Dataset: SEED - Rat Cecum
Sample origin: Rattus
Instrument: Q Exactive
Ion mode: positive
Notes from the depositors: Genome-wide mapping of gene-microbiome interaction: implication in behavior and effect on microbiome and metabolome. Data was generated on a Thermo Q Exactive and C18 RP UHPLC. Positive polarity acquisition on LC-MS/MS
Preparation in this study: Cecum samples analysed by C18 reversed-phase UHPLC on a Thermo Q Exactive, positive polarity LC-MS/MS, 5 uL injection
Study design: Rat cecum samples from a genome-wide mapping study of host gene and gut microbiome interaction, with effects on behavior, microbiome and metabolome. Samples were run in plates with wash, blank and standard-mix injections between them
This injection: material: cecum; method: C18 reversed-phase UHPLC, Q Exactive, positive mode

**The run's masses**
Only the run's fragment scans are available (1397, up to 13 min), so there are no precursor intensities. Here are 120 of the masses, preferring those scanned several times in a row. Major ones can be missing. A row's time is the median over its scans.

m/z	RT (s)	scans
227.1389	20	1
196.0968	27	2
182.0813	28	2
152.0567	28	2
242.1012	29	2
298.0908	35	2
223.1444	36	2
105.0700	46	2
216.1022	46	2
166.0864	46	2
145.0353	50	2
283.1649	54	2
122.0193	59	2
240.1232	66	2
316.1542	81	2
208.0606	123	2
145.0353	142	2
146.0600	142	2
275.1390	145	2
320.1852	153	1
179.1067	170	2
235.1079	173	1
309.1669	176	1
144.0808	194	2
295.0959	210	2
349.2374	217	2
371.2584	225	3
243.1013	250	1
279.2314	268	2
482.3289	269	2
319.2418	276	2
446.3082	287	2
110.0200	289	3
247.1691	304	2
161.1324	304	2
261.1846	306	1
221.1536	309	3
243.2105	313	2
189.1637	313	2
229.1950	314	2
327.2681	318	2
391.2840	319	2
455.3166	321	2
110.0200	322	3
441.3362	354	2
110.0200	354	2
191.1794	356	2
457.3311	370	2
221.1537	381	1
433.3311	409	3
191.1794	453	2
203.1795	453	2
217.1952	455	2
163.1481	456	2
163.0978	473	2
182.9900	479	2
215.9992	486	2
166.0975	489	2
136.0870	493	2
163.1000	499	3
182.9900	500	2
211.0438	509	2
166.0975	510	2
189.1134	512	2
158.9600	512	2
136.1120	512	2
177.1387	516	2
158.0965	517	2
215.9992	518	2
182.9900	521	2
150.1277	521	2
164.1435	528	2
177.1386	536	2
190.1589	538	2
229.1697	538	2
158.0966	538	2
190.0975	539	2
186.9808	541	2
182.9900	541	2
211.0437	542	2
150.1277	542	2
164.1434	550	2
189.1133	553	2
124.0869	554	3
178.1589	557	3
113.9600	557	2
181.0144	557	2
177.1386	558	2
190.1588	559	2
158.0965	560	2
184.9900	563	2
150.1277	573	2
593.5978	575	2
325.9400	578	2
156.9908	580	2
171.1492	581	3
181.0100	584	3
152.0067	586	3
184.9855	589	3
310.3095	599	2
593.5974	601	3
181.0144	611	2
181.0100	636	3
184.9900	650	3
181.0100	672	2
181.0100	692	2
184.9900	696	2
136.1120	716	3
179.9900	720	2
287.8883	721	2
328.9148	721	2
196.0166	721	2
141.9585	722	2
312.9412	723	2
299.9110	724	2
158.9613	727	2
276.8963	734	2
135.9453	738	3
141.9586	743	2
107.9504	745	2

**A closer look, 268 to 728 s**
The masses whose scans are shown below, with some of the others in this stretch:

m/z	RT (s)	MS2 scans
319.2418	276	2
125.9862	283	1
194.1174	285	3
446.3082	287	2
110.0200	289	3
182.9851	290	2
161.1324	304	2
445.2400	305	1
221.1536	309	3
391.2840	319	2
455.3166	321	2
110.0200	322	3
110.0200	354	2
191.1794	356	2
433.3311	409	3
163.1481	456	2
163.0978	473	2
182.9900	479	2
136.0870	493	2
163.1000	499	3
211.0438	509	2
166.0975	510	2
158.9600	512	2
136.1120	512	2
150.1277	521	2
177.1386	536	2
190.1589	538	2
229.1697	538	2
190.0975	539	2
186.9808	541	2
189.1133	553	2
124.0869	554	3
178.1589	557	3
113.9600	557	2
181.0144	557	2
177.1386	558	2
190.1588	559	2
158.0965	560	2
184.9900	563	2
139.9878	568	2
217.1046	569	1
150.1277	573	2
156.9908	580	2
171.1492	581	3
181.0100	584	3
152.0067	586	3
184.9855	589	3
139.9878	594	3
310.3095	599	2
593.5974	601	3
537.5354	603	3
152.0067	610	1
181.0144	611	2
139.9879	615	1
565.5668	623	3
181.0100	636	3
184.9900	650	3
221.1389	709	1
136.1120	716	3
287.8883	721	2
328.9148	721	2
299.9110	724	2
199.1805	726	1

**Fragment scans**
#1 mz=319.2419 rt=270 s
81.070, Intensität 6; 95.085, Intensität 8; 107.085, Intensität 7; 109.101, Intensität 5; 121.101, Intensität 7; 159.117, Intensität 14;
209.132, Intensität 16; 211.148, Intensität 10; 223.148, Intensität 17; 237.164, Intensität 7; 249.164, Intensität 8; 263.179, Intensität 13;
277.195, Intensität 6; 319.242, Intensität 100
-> Ion formula probably C24H31+. A better scan would help confirm this. Estimated probability 0.69.
Peak assignments: 319.242 C24H31+ (precursor); 277.195 C21H25+ (loss of C3H6); 263.179 C20H23+ (loss of C4H8); 249.164 C19H21+ (loss of C5H10); 237.164 C18H21+ (loss of C6H10); 223.148 C17H19+ (loss of C7H12); 211.148 C16H19+; 209.132 C16H17+; 159.117 C12H15+; 121.101 C9H13+; 109.101 C8H13+; 107.085 C8H11+; 95.085 C7H11+; 81.070 C6H9+

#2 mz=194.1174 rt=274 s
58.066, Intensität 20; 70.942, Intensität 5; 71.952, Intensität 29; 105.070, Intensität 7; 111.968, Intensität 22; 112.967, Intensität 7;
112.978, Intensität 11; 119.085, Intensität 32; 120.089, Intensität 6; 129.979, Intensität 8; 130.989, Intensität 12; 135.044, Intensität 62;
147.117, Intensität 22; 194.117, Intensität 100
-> Likely formula C11H16NO2 ([M]+, ion C11H16NO2+). Estimated probability 0.78.
Ranked candidates for C11H16NO2 [M]+: (4-carboxyphenyl)methyl-trimethylazanium, C[N+](C)(C)Cc1ccc(C(=O)O)cc1, p=0.48; (3-carboxyphenyl)methyl-trimethylazanium, C[N+](C)(C)Cc1cccc(C(=O)O)c1, p=0.03; something else, p=0.49
Peak assignments: 194.117 C11H16NO2+ (precursor); 135.044 C8H7O2+ (loss of C3H9N); 119.085 C9H11+ (loss of C2H5NO2); 105.070 C8H9+ (loss of C3H7NO2); 58.066 C3H8N+

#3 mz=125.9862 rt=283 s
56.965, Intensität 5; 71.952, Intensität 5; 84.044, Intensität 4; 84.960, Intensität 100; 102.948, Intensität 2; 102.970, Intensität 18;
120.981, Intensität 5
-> Reads as calcium adduct ion (CaC3H4NO2+). Estimated probability 0.65.

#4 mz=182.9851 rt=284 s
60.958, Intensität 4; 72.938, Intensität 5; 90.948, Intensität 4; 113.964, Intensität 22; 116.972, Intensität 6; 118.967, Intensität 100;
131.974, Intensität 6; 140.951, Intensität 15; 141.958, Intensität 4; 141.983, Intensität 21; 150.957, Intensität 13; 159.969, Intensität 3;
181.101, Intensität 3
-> Likely inorganic or metal-containing ion. Estimated probability 0.80.

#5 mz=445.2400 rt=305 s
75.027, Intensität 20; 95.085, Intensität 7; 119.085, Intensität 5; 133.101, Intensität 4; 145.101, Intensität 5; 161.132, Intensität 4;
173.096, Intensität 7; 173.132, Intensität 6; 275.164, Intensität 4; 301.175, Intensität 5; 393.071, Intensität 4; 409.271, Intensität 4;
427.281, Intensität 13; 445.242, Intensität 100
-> Low-mass fragments fit 161.132 C12H17+, 145.101 C11H13+, 133.101 C10H13+, 119.085 C9H11+, 95.085 C7H11+.

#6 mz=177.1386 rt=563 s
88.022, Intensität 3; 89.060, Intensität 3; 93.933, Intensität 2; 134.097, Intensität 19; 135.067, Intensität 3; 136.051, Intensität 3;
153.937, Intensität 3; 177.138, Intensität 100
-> Likely formula C11H16N2 ([M+H]+, ion C11H17N2+). Estimated probability 0.78.
Ranked candidates for C11H16N2 [M+H]+: 1-(3-Methylphenyl)piperazine, Cc1cccc(N2CCNCC2)c1, p=0.11; 1-Benzylpiperazine, c1ccc(CN2CCNCC2)cc1, p=0.08; Ortho-Methylphenylpiperazine, Cc1ccccc1N1CCNCC1, p=0.06; something else, p=0.75
Peak assignments: 177.138 C11H17N2+ (precursor); 134.097 C9H12N+ (loss of C2H5N)

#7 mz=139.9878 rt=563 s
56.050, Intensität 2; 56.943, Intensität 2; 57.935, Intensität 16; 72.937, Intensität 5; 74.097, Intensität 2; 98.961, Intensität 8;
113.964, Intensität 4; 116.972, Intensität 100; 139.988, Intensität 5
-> Reads as nickel adduct ion (NiC4H6N2+). Estimated probability 0.60.

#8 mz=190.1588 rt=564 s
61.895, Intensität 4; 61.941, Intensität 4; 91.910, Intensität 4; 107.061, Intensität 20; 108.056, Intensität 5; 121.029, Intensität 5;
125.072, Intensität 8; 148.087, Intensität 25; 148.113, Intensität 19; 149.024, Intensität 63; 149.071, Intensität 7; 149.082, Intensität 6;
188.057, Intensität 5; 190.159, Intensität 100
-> Ion formula C13H20N+; adduct and structure open. A better scan would help confirm this.

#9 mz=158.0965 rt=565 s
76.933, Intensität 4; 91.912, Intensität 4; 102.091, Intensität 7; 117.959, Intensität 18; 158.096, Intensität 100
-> Likely inorganic or metal-containing ion. A better scan would help confirm this. Estimated probability 0.78.

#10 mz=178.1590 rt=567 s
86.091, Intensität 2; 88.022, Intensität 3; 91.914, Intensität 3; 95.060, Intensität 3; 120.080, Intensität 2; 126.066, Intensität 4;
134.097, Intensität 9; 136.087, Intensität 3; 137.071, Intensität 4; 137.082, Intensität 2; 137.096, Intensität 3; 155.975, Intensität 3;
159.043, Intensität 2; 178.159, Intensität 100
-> Ion formula probably C12H20N+.

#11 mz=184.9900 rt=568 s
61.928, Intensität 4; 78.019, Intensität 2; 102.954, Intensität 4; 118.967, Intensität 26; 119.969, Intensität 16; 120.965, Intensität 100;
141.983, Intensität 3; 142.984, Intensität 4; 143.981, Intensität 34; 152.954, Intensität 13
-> Likely inorganic or metal-containing ion. Estimated probability 0.80.

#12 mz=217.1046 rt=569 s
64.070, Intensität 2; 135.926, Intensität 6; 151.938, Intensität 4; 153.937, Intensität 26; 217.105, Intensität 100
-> Likely inorganic or metal-containing ion. A better scan would help confirm this. Estimated probability 0.78.

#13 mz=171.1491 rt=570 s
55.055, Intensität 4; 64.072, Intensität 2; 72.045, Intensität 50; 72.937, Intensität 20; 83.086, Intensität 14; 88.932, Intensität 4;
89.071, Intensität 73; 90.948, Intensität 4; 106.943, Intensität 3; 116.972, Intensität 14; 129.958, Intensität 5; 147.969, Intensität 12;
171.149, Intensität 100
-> Tentatively 3-Cyclohexyl-1,1-dimethylurea, CN(C)C(=O)NC1CCCCC1 (C9H18N2O, [M+H]+). Estimated probability 0.59.
Ranked candidates for C9H18N2O [M+H]+: 3-Cyclohexyl-1,1-dimethylurea, CN(C)C(=O)NC1CCCCC1, p=0.59; something else, p=0.41
Peak assignments: 171.149 C9H19N2O+ (precursor); 89.071 C3H9N2O+ (loss of C6H10); 83.086 C6H11+ (loss of C3H8N2O); 72.045 C3H6NO+ (loss of C6H13N); 55.055 C4H7+

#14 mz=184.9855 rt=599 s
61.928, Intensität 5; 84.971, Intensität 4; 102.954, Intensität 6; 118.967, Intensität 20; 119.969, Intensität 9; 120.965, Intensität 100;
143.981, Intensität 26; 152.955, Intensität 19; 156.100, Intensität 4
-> Likely inorganic or metal-containing ion. Estimated probability 0.80.

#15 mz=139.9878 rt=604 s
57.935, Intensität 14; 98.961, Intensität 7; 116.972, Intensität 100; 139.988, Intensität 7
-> Likely inorganic or metal-containing ion. Estimated probability 0.80.

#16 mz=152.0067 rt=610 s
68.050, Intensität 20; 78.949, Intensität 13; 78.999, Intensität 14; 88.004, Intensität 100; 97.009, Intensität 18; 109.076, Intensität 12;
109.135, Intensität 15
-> No confident match or formula.

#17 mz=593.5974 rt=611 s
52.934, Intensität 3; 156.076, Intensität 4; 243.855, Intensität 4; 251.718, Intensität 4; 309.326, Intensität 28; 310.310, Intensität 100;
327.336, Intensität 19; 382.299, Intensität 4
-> [M+H]+ of C38H76N2O2; probably CCCCCCCCCCCCCCCCCC(=O)NCCNC(=O)CCCCCCCCCCCCCCCCC or a near isomer. Estimated probability 0.74. Class: Fatty Acyls.
Peak assignments: 327.336 C20H43N2O+; 310.310 C20H40NO+; 309.326 C20H41N2+

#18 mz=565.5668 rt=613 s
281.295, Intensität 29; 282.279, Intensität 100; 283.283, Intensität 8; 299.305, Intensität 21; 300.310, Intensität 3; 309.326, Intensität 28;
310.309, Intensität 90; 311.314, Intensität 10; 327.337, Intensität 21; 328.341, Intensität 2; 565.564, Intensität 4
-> [M+H]+ of C36H72N2O2; probably N-[2-(hexadecanoylamino)ethyl]octadecanamide, CCCCCCCCCCCCCCCCCC(=O)NCCNC(=O)CCCCCCCCCCCCCCC or a near isomer. Estimated probability 0.73.
Peak assignments: 565.564 C36H73N2O2+ (precursor); 327.337 C20H43N2O+; 310.309 C20H40NO+; 309.326 C20H41N2+; 299.305 C18H39N2O+; 282.279 C18H36NO+; 281.295 C18H37N2+

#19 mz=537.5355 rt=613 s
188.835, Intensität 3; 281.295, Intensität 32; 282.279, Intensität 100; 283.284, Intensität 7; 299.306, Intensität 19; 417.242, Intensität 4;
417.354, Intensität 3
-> [M+H]+ of C34H68N2O2; a weak lead is N-[2-(hexadecanoylamino)ethyl]hexadecanamide, CCCCCCCCCCCCCCCC(=O)NCCNC(=O)CCCCCCCCCCCCCCC or something close to it. Estimated probability 0.68.
Peak assignments: 299.306 C18H39N2O+; 282.279 C18H36NO+; 281.295 C18H37N2+

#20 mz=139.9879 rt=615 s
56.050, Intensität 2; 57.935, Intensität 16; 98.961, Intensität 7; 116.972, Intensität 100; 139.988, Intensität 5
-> Likely inorganic or metal-containing ion. A better scan would help confirm this. Estimated probability 0.78.

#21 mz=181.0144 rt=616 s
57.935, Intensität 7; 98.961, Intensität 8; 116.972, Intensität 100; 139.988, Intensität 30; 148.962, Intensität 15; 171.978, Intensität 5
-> Likely inorganic or metal-containing ion. Estimated probability 0.80.

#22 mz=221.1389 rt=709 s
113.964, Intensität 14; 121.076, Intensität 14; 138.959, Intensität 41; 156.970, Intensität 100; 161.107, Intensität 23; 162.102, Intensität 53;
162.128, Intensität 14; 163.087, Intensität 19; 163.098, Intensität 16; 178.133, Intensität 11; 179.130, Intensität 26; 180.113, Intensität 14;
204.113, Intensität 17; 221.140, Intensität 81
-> Neutral losses: NH3 to 204.113, C2H2O to 179.130, HNCO to 178.133. Low-mass fragments fit 162.102 C9H12N3+, 161.107 C10H13N2+, 121.076 C7H9N2+.

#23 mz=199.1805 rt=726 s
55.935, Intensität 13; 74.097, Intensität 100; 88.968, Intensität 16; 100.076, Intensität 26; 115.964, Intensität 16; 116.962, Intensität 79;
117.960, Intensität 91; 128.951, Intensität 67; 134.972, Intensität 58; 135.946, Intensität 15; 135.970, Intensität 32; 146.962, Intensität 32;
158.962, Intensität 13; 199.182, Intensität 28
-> Likely inorganic or metal-containing ion. Estimated probability 0.80.

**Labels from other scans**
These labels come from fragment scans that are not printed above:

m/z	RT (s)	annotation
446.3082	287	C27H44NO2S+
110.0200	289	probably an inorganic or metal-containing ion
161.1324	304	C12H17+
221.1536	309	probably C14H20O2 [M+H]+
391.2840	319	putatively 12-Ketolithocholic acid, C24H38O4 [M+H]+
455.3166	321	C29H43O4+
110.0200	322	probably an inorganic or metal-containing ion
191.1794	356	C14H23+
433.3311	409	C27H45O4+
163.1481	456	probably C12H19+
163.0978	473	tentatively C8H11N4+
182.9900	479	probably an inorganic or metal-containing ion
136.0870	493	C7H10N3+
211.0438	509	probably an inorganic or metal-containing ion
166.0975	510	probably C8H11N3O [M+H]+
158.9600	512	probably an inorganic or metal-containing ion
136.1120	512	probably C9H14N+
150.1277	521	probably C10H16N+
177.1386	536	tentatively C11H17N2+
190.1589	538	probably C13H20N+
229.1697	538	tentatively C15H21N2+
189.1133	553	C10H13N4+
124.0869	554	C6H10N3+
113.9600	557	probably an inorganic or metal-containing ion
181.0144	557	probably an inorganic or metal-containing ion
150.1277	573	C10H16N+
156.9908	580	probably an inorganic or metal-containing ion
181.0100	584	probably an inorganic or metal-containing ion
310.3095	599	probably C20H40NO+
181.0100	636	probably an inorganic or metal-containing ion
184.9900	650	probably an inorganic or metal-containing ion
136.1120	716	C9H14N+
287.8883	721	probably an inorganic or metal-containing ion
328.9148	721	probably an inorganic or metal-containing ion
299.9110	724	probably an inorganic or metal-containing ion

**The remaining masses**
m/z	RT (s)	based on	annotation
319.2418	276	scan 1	tentatively C24H31+
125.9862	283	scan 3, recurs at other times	probably a calcium adduct ion (perhaps background, or a peak's tail)
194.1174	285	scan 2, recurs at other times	probably C11H16NO2 [M]+ (perhaps background, or a peak's tail)
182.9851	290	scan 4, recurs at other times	probably an inorganic or metal-containing ion (perhaps background, or a peak's tail)
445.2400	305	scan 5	no label
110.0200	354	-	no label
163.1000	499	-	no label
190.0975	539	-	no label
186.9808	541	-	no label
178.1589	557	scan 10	tentatively C12H20N+
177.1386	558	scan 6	probably C11H16N2 [M+H]+
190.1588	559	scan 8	probably C13H20N+
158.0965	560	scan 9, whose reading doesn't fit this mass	no label
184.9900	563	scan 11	probably an inorganic or metal-containing ion
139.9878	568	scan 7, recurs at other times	probably a nickel adduct ion (perhaps background, or a peak's tail)
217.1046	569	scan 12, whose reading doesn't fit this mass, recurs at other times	no label (perhaps background, or a peak's tail)
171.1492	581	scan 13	tentatively 3-Cyclohexyl-1,1-dimethylurea, C9H18N2O [M+H]+
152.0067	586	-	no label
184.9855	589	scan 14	probably an inorganic or metal-containing ion
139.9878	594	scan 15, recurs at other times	probably an inorganic or metal-containing ion (perhaps background, or a peak's tail)
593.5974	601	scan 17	likely CCCCCCCCCCCCCCCCCC(=O)NCCNC(=O)CCCCCCCCCCCCCCCCC or an isomer, C38H76N2O2 [M+H]+, usually a lab contaminant
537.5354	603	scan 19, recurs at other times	tentatively N-[2-(hexadecanoylamino)ethyl]hexadecanamide or an isomer, C34H68N2O2 [M+H]+, usually a lab contaminant (perhaps background, or a peak's tail)
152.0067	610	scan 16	no label
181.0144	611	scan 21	probably an inorganic or metal-containing ion
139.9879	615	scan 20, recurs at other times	probably an inorganic or metal-containing ion (perhaps background, or a peak's tail)
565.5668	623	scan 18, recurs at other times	likely N-[2-(hexadecanoylamino)ethyl]octadecanamide or an isomer, C36H72N2O2 [M+H]+, usually a lab contaminant (perhaps background, or a peak's tail)
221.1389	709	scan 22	no label
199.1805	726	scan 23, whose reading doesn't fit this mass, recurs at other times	no label (perhaps background, or a peak's tail)